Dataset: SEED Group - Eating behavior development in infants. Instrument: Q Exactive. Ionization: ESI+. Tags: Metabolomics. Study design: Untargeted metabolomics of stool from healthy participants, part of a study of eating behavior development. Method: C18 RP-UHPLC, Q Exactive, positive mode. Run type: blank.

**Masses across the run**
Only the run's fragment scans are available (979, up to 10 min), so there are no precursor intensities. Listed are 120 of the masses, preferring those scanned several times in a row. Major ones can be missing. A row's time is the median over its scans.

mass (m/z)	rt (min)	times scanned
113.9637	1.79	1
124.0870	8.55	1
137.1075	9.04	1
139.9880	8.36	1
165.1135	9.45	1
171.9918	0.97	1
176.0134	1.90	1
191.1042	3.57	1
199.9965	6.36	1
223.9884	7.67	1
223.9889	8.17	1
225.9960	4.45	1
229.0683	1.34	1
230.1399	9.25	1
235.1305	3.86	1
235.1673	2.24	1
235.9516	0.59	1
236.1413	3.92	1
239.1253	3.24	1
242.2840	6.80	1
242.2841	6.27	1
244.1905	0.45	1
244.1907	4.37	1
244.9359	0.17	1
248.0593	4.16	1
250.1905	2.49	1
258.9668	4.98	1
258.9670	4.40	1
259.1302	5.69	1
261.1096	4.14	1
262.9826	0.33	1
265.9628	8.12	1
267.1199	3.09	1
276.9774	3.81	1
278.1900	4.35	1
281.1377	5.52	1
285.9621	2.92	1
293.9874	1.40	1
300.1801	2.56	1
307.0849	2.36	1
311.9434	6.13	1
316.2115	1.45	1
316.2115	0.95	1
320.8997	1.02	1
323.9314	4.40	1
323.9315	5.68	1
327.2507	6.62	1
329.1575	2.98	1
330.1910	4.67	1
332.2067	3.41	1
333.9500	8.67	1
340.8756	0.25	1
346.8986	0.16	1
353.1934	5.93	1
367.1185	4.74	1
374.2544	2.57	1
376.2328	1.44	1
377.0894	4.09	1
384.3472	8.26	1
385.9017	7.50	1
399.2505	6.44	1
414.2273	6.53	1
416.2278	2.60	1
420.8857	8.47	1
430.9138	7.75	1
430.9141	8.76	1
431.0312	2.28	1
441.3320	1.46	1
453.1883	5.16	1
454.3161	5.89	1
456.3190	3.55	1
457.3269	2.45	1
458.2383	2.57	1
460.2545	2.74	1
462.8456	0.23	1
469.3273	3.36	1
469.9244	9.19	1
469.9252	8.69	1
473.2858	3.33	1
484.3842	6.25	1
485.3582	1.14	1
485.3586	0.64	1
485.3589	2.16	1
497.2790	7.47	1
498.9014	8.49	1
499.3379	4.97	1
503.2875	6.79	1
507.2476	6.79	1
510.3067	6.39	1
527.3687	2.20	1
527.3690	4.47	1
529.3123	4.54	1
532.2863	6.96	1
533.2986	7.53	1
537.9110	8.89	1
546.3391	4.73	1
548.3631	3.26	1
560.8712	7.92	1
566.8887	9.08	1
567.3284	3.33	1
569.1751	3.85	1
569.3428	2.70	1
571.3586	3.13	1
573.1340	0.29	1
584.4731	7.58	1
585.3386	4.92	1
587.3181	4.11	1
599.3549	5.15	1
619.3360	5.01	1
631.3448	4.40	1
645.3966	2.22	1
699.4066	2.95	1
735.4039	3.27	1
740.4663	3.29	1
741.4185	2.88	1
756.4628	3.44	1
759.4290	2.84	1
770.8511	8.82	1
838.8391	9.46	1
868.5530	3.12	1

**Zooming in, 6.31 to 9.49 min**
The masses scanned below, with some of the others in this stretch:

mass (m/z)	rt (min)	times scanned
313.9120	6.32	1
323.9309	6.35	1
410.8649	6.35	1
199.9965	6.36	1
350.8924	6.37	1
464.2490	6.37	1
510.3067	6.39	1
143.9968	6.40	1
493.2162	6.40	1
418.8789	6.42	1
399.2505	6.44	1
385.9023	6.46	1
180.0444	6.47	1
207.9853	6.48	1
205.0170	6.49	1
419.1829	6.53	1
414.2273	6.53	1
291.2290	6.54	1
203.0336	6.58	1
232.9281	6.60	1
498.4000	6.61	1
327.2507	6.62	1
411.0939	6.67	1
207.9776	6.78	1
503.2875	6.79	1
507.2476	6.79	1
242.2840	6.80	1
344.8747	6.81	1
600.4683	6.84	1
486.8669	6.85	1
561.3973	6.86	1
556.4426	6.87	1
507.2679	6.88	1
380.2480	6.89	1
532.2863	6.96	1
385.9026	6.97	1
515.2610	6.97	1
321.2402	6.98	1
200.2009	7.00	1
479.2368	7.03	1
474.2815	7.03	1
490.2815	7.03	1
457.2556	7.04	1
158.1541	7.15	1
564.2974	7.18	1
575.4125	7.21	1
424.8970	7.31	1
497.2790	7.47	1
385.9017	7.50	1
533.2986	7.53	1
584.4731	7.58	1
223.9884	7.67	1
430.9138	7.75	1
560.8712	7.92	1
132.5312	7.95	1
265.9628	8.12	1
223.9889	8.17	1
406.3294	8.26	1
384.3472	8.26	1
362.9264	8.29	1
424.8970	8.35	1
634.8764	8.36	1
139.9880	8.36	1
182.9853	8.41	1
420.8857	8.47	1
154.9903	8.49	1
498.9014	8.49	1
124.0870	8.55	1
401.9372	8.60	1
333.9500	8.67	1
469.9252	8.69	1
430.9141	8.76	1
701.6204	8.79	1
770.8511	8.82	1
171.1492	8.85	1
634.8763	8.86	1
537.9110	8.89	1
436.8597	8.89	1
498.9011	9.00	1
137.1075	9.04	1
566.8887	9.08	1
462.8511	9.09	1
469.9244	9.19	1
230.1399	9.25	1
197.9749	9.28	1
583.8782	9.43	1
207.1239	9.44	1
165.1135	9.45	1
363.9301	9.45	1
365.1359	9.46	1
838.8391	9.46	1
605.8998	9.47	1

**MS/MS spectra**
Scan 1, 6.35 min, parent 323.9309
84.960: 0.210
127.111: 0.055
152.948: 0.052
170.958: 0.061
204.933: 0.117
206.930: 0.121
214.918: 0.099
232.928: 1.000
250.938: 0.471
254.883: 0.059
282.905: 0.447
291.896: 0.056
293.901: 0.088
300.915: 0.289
Likely inorganic or metal-containing ion. Confidence 0.80.

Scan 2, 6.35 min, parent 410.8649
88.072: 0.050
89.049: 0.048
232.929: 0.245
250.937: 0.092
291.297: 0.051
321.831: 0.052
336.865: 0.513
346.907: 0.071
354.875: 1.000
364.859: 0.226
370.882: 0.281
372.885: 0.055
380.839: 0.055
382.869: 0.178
Likely inorganic or metal-containing ion. Confidence 0.80.

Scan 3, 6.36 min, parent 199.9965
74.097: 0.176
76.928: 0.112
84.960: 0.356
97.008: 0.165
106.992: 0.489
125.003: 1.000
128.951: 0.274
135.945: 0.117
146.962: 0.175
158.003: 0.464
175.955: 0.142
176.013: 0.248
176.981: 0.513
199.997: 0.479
Likely inorganic or metal-containing ion. A better scan would help confirm this. Confidence 0.78.

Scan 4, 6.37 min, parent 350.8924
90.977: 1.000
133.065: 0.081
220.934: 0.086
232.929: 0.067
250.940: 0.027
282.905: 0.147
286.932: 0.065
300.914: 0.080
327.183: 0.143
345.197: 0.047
Likely inorganic or metal-containing ion. Confidence 0.80.

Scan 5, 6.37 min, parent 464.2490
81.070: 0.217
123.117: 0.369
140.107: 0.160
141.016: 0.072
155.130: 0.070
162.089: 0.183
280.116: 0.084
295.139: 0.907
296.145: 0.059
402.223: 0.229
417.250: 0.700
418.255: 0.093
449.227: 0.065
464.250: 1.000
By mass alone: 140.107 C8H14NO+, 123.117 C9H15+, 81.070 C6H9+.

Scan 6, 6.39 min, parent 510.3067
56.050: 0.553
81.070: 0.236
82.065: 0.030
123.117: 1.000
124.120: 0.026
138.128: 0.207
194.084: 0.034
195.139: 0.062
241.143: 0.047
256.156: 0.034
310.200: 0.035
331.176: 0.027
Tentative composition C27H44NO8+. Confidence 0.85.
Peaks: 56.050: C3H6N+; 81.070: C6H9+; 123.117: C9H15+; 138.128: C9H16N+; 195.139: C12H19O2+; 241.143: C13H21O4+

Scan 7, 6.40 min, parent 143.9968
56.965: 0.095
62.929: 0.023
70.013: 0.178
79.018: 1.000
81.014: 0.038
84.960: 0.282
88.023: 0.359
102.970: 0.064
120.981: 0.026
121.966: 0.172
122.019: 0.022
Likely inorganic or metal-containing ion. A better scan would help confirm this. Confidence 0.78.

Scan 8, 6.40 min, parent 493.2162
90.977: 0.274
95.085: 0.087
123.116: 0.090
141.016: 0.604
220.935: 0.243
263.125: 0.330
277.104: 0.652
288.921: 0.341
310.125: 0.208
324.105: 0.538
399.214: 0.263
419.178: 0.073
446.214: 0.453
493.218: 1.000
By mass alone: 123.116 C9H15+, 95.085 C7H11+.

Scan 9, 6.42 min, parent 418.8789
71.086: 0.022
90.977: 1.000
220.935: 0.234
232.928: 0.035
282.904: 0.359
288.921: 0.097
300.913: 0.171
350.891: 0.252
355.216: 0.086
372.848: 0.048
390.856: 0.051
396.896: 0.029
Likely inorganic or metal-containing ion. Confidence 0.80.

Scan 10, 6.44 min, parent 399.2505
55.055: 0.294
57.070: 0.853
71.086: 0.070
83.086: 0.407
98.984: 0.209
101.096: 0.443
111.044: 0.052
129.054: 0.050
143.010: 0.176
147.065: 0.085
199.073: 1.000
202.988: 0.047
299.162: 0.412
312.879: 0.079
Tentatively Tri(butoxyethyl)phosphate, CCCCOCCOP(=O)(OCCOCCCC)OCCOCCCC (C18H39O7P, [M+H]+). Confidence 0.58. Likely class: Organic phosphoric acids and derivatives.
Peaks: 55.055: C4H7+; 57.070: C4H9+; 71.086: C5H11+; 83.086: C6H11+; 98.984: H4O4P+; 101.096: C6H13O+; 111.044: C6H7O2+; 129.054: C6H9O3+; 143.010: C2H8O5P+; 147.065: C6H11O4+; 199.073: C6H16O5P+; 299.162: C12H28O6P+
Structure candidates for C18H39O7P [M+H]+, most likely first: Tri(butoxyethyl)phosphate, CCCCOCCOP(=O)(OCCOCCCC)OCCOCCCC 0.58; not listed 0.42

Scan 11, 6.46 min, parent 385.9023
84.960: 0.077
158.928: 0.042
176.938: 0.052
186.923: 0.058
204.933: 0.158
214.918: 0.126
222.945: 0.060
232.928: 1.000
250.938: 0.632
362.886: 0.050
Likely inorganic or metal-containing ion. Confidence 0.80.

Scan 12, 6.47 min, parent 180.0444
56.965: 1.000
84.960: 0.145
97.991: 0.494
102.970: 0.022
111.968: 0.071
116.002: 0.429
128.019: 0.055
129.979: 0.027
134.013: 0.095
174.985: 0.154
Likely calcium adduct ion: CaC6H10N3O+. Confidence 0.59.

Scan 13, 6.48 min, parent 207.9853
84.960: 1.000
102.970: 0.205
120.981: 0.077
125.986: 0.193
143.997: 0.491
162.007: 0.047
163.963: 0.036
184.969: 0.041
Likely inorganic or metal-containing ion. Confidence 0.80.

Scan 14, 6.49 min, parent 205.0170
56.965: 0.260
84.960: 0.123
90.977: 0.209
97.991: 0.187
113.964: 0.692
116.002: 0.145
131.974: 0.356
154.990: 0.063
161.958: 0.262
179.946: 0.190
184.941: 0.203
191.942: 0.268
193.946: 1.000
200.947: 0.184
Likely iron adduct ion: FeC7H9N4+. A better scan would help confirm this. Confidence 0.81.

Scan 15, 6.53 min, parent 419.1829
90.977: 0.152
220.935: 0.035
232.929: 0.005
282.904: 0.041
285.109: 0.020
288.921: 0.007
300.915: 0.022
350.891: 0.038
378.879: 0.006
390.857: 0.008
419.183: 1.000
Composition C24H28NaO5+; not identified further. Another ion of the same compound would help confirm this.

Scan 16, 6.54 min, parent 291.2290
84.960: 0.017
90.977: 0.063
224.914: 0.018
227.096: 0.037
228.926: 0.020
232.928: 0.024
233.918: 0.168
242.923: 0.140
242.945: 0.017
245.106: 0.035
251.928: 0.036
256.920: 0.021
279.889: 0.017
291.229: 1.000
Composition C17H32NaO2+; not identified further. Another ion of the same compound would help confirm this.

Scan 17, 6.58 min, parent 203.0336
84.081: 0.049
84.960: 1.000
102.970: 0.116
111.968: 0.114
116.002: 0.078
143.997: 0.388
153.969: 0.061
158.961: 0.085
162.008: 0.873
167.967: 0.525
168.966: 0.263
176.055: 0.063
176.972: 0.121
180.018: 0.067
Likely inorganic or metal-containing ion. Confidence 0.80.

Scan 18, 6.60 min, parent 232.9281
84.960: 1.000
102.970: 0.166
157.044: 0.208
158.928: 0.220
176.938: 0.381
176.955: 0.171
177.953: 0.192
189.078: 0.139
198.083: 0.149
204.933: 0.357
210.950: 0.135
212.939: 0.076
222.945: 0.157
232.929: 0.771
Likely inorganic or metal-containing ion. Confidence 0.80.

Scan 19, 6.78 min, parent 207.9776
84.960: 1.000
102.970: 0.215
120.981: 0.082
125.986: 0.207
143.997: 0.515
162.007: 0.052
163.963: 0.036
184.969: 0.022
Likely inorganic or metal-containing ion. Confidence 0.80.

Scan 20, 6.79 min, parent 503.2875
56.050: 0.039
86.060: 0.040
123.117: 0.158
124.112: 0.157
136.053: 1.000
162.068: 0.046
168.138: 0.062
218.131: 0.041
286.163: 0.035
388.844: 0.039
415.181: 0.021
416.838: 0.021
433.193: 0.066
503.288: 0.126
By mass alone: 124.112 C8H14N+, 123.117 C9H15+.

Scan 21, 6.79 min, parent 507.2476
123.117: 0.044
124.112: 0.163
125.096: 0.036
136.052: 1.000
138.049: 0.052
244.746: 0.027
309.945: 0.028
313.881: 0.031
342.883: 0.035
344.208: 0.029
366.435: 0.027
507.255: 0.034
By mass alone: 124.112 C8H14N+. Formula candidates: C29H35N2O6+ 0.25.

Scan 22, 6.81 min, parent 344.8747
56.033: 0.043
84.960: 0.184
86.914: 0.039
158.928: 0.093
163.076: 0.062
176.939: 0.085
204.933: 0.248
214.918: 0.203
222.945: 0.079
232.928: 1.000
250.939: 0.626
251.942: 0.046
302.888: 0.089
Likely inorganic or metal-containing ion. Confidence 0.80.

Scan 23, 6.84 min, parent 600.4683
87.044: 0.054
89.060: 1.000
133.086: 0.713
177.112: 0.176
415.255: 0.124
Likely Polidocanol, CCCCCCCCCCCCOCCOCCOCCOCCOCCOCCOCCOCCOCCO or a close isomer (C30H62O10, [M+NH4]+). Confidence 0.86.
Peaks: 87.044: C4H7O2+; 89.060: C4H9O2+; 133.086: C6H13O3+; 177.112: C8H17O4+; 415.255: C18H39O10+

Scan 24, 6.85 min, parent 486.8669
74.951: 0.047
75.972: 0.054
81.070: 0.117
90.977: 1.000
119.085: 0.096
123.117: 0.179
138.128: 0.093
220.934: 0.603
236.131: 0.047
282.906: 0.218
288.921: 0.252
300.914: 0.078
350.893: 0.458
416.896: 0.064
Likely inorganic or metal-containing ion. Confidence 0.80.

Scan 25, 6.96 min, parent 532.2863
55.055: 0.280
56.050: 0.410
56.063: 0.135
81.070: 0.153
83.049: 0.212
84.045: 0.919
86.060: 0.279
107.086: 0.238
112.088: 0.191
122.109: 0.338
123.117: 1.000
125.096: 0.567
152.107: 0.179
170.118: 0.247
By mass alone: 170.118 C9H16NO2+, 152.107 C9H14NO+, 125.096 C8H13O+, 123.117 C9H15+, 107.086 C8H11+, 86.060 C4H8NO+, 84.045 C4H6NO+, 83.049 C5H7O+, 81.070 C6H9+, 56.050 C3H6N+, 55.055 C4H7+. Possible markers: 84.045 (glutamate or glutamine fragment).

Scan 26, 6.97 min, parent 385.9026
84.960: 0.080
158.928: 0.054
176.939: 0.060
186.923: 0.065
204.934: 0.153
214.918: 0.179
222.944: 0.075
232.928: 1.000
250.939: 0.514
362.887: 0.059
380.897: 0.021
Likely inorganic or metal-containing ion. Confidence 0.80.

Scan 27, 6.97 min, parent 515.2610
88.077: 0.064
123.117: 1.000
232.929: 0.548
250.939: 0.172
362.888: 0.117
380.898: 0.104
Tentative composition C27H40NaO8+. Confidence 0.52.
Peaks: 123.117: C9H15+

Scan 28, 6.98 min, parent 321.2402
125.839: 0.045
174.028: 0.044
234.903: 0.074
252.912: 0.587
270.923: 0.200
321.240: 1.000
Composition C18H34NaO3+; not identified further. Another ion of the same compound would help confirm this.

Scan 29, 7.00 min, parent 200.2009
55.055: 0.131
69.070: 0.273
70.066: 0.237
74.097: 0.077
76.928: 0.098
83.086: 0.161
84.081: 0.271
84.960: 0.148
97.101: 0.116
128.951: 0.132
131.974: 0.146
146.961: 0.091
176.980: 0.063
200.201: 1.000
Likely formula C12H25NO ([M+H]+, ion C12H26NO+). Confidence 0.94.
Peaks: 55.055: C4H7+; 69.070: C5H9+; 70.066: C4H8N+; 74.097: C4H12N+; 83.086: C6H11+; 84.081: C5H10N+; 97.101: C7H13+; 200.201: C12H26NO+ precursor

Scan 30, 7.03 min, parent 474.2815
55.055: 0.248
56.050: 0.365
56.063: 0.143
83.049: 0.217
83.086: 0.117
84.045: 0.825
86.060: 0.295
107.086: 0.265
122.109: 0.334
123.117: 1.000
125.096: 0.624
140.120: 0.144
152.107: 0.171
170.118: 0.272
Likely formula C22H36N2O8 ([M+NH4]+, ion C22H40N3O8+). Another ion of the same compound would help confirm this. Confidence 0.85.
Peaks: 55.055: C4H7+; 56.050: C3H6N+; 83.049: C5H7O+; 83.086: C6H11+; 84.045: C4H6NO+; 86.060: C4H8NO+; 107.086: C8H11+; 123.117: C9H15+; 125.096: C8H13O+; 152.107: C9H14NO+; 170.118: C9H16NO2+

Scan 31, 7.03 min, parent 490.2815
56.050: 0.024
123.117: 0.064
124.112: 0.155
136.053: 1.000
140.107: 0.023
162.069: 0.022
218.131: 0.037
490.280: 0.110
By mass alone: 124.112 C8H14N+, 123.117 C9H15+.

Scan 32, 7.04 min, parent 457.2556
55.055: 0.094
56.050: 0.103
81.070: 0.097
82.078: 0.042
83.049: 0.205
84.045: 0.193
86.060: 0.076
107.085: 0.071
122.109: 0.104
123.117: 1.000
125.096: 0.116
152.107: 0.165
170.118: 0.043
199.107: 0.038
Elutes with scan 30, and the two masses fit one molecule, C22H36N2O8, as [M+NH4]+ there and [M+H]+ here. That would make the ion C22H37N2O8+.
Peaks: 55.055: C4H7+; 56.050: C3H6N+; 81.070: C6H9+; 83.049: C5H7O+; 84.045: C4H6NO+; 86.060: C4H8NO+; 107.085: C8H11+; 123.117: C9H15+; 125.096: C8H13O+; 152.107: C9H14NO+; 170.118: C9H16NO2+

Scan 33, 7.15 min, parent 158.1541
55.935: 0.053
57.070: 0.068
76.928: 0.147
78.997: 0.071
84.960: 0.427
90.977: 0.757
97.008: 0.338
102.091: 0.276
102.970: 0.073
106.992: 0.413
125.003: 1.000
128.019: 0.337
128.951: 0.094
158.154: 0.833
Tentative composition C9H20NO+. This spectrum alone may not be enough to confirm it. Some main peaks are unassigned, so the spectrum may be mixed.

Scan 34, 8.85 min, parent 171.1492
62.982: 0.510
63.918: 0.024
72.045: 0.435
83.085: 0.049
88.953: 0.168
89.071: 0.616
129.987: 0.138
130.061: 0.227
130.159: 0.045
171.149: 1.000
Likely formula C9H18N2O ([M+H]+, ion C9H19N2O+). Confidence 0.96.
Peaks: 72.045: C3H6NO+ (C6H13N lost); 83.085: C6H11+ (C3H8N2O lost); 89.071: C3H9N2O+ (C6H10 lost); 171.149: C9H19N2O+ precursor
Structure candidates for C9H18N2O [M+H]+, most likely first: 3-Cyclohexyl-1,1-dimethylurea, CN(C)C(=O)NC1CCCCC1 0.17; not listed 0.83

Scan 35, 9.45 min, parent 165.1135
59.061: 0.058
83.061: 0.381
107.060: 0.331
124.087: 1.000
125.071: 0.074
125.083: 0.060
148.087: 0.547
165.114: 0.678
Composition C8H13N4+; not identified further. Confidence 1.00.
Peaks: 59.061: C2H7N2+; 83.061: C4H7N2+ (C4H6N2 lost); 107.060: C6H7N2+ (C2H6N2 lost); 124.087: C6H10N3+ (C2H3N lost); 125.083: C5H9N4+ (C3H4 lost); 148.087: C8H10N3+ (NH3 lost); 165.114: C8H13N4+ precursor

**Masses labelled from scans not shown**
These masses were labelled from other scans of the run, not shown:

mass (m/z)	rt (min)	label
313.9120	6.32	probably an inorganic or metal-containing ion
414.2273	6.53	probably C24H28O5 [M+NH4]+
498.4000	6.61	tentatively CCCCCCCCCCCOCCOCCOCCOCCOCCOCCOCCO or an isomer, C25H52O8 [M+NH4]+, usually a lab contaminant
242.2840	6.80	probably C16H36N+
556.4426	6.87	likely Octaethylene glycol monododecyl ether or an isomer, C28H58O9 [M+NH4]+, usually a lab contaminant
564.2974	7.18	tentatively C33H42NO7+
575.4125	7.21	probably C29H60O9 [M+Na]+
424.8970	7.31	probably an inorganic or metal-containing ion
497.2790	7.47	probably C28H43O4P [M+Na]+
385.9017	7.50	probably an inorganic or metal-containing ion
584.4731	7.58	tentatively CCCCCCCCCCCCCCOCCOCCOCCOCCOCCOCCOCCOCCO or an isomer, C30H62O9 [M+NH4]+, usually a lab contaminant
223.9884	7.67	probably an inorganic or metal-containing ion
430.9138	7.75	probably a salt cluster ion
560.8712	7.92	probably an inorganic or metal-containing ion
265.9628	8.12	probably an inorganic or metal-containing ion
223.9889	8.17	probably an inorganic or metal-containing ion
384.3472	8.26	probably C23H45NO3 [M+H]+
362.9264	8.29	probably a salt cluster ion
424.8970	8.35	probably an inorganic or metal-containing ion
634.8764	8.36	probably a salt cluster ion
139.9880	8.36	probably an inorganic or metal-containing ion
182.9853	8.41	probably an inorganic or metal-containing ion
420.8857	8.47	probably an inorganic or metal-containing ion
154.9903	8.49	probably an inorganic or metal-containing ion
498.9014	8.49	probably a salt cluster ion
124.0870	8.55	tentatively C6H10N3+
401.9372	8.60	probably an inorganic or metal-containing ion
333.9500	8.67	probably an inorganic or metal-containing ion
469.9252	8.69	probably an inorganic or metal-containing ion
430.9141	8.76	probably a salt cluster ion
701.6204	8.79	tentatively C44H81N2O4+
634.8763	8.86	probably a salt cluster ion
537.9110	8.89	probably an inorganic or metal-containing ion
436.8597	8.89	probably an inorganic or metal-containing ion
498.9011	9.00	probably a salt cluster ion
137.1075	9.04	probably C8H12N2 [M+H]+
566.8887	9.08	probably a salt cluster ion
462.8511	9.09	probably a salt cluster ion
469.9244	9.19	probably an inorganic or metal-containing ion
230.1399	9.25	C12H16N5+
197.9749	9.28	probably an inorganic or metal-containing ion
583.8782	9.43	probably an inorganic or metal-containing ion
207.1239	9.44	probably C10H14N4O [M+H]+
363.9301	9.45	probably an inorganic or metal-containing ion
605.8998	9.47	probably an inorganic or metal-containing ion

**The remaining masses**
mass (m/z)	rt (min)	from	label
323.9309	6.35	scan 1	probably an inorganic or metal-containing ion
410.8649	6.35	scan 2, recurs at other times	probably an inorganic or metal-containing ion (perhaps background, or a peak's tail)
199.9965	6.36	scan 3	probably an inorganic or metal-containing ion
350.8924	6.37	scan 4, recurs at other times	probably an inorganic or metal-containing ion (perhaps background, or a peak's tail)
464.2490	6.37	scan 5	unknown
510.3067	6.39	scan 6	tentatively C27H44NO8+
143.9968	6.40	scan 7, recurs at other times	probably an inorganic or metal-containing ion (perhaps background, or a peak's tail)
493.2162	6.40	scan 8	unknown
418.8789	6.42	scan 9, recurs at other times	probably an inorganic or metal-containing ion (perhaps background, or a peak's tail)
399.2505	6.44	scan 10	tentatively Tri(butoxyethyl)phosphate, C18H39O7P [M+H]+, usually a lab contaminant
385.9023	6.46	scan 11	probably an inorganic or metal-containing ion
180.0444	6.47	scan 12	probably a calcium adduct ion
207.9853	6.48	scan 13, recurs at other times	probably an inorganic or metal-containing ion (perhaps background, or a peak's tail)
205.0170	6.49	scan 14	probably an iron adduct ion
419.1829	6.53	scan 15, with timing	probably [M+Na]+ of the molecule that gives 414.2273 (C24H28O5)
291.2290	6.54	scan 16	probably C17H32NaO2+
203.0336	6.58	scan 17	probably an inorganic or metal-containing ion
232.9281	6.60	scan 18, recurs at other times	probably an inorganic or metal-containing ion (perhaps background, or a peak's tail)
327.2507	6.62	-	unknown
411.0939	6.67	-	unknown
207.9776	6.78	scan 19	probably an inorganic or metal-containing ion
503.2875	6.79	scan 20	unknown
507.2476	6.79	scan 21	unknown
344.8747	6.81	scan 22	probably an inorganic or metal-containing ion
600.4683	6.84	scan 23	likely Polidocanol or an isomer, C30H62O10 [M+NH4]+, usually a lab contaminant
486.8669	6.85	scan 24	probably an inorganic or metal-containing ion
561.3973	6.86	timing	probably [M+Na]+ of the molecule that gives 556.4426 (likely Octaethylene glycol monododecyl ether or an isomer), usually a lab contaminant
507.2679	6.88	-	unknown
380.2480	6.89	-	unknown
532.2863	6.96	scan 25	unknown
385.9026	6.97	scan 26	probably an inorganic or metal-containing ion
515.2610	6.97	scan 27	tentatively C27H40NaO8+
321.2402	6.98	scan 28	probably C18H34NaO3+
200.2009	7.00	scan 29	probably C12H25NO [M+H]+
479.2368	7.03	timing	probably [M+Na]+ of the molecule that gives 474.2815 (C22H36N2O8)
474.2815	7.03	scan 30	probably C22H36N2O8 [M+NH4]+
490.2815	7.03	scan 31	unknown
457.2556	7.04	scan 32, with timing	probably [M+H]+ of the molecule that gives 474.2815 (C22H36N2O8)
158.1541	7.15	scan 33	tentatively C9H20NO+ (the spectrum may be mixed)
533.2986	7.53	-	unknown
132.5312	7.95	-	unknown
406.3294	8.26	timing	probably [M+Na]+ of the molecule that gives 384.3472 (C23H45NO3)
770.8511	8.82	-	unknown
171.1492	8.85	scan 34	probably C9H18N2O [M+H]+
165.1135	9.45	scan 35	C8H13N4+
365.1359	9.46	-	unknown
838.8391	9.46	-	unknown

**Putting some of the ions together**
- At 6.53 min, 2 masses probably come from one molecule, C24H28O5: 414.2273 [M+NH4]+ and 419.1829 [M+Na]+.
- At 6.87 min, 2 masses probably come from one molecule, likely Octaethylene glycol monododecyl ether or an isomer (C28H58O9), usually a lab contaminant: 556.4426 [M+NH4]+ and 561.3973 [M+Na]+.
- At 7.03 min, 3 masses probably come from one molecule, C22H36N2O8: 474.2815 [M+NH4]+, 457.2556 [M+H]+ and 479.2368 [M+Na]+.
- At 8.26 min, 2 masses probably come from one molecule, C23H45NO3: 384.3472 [M+H]+ and 406.3294 [M+Na]+.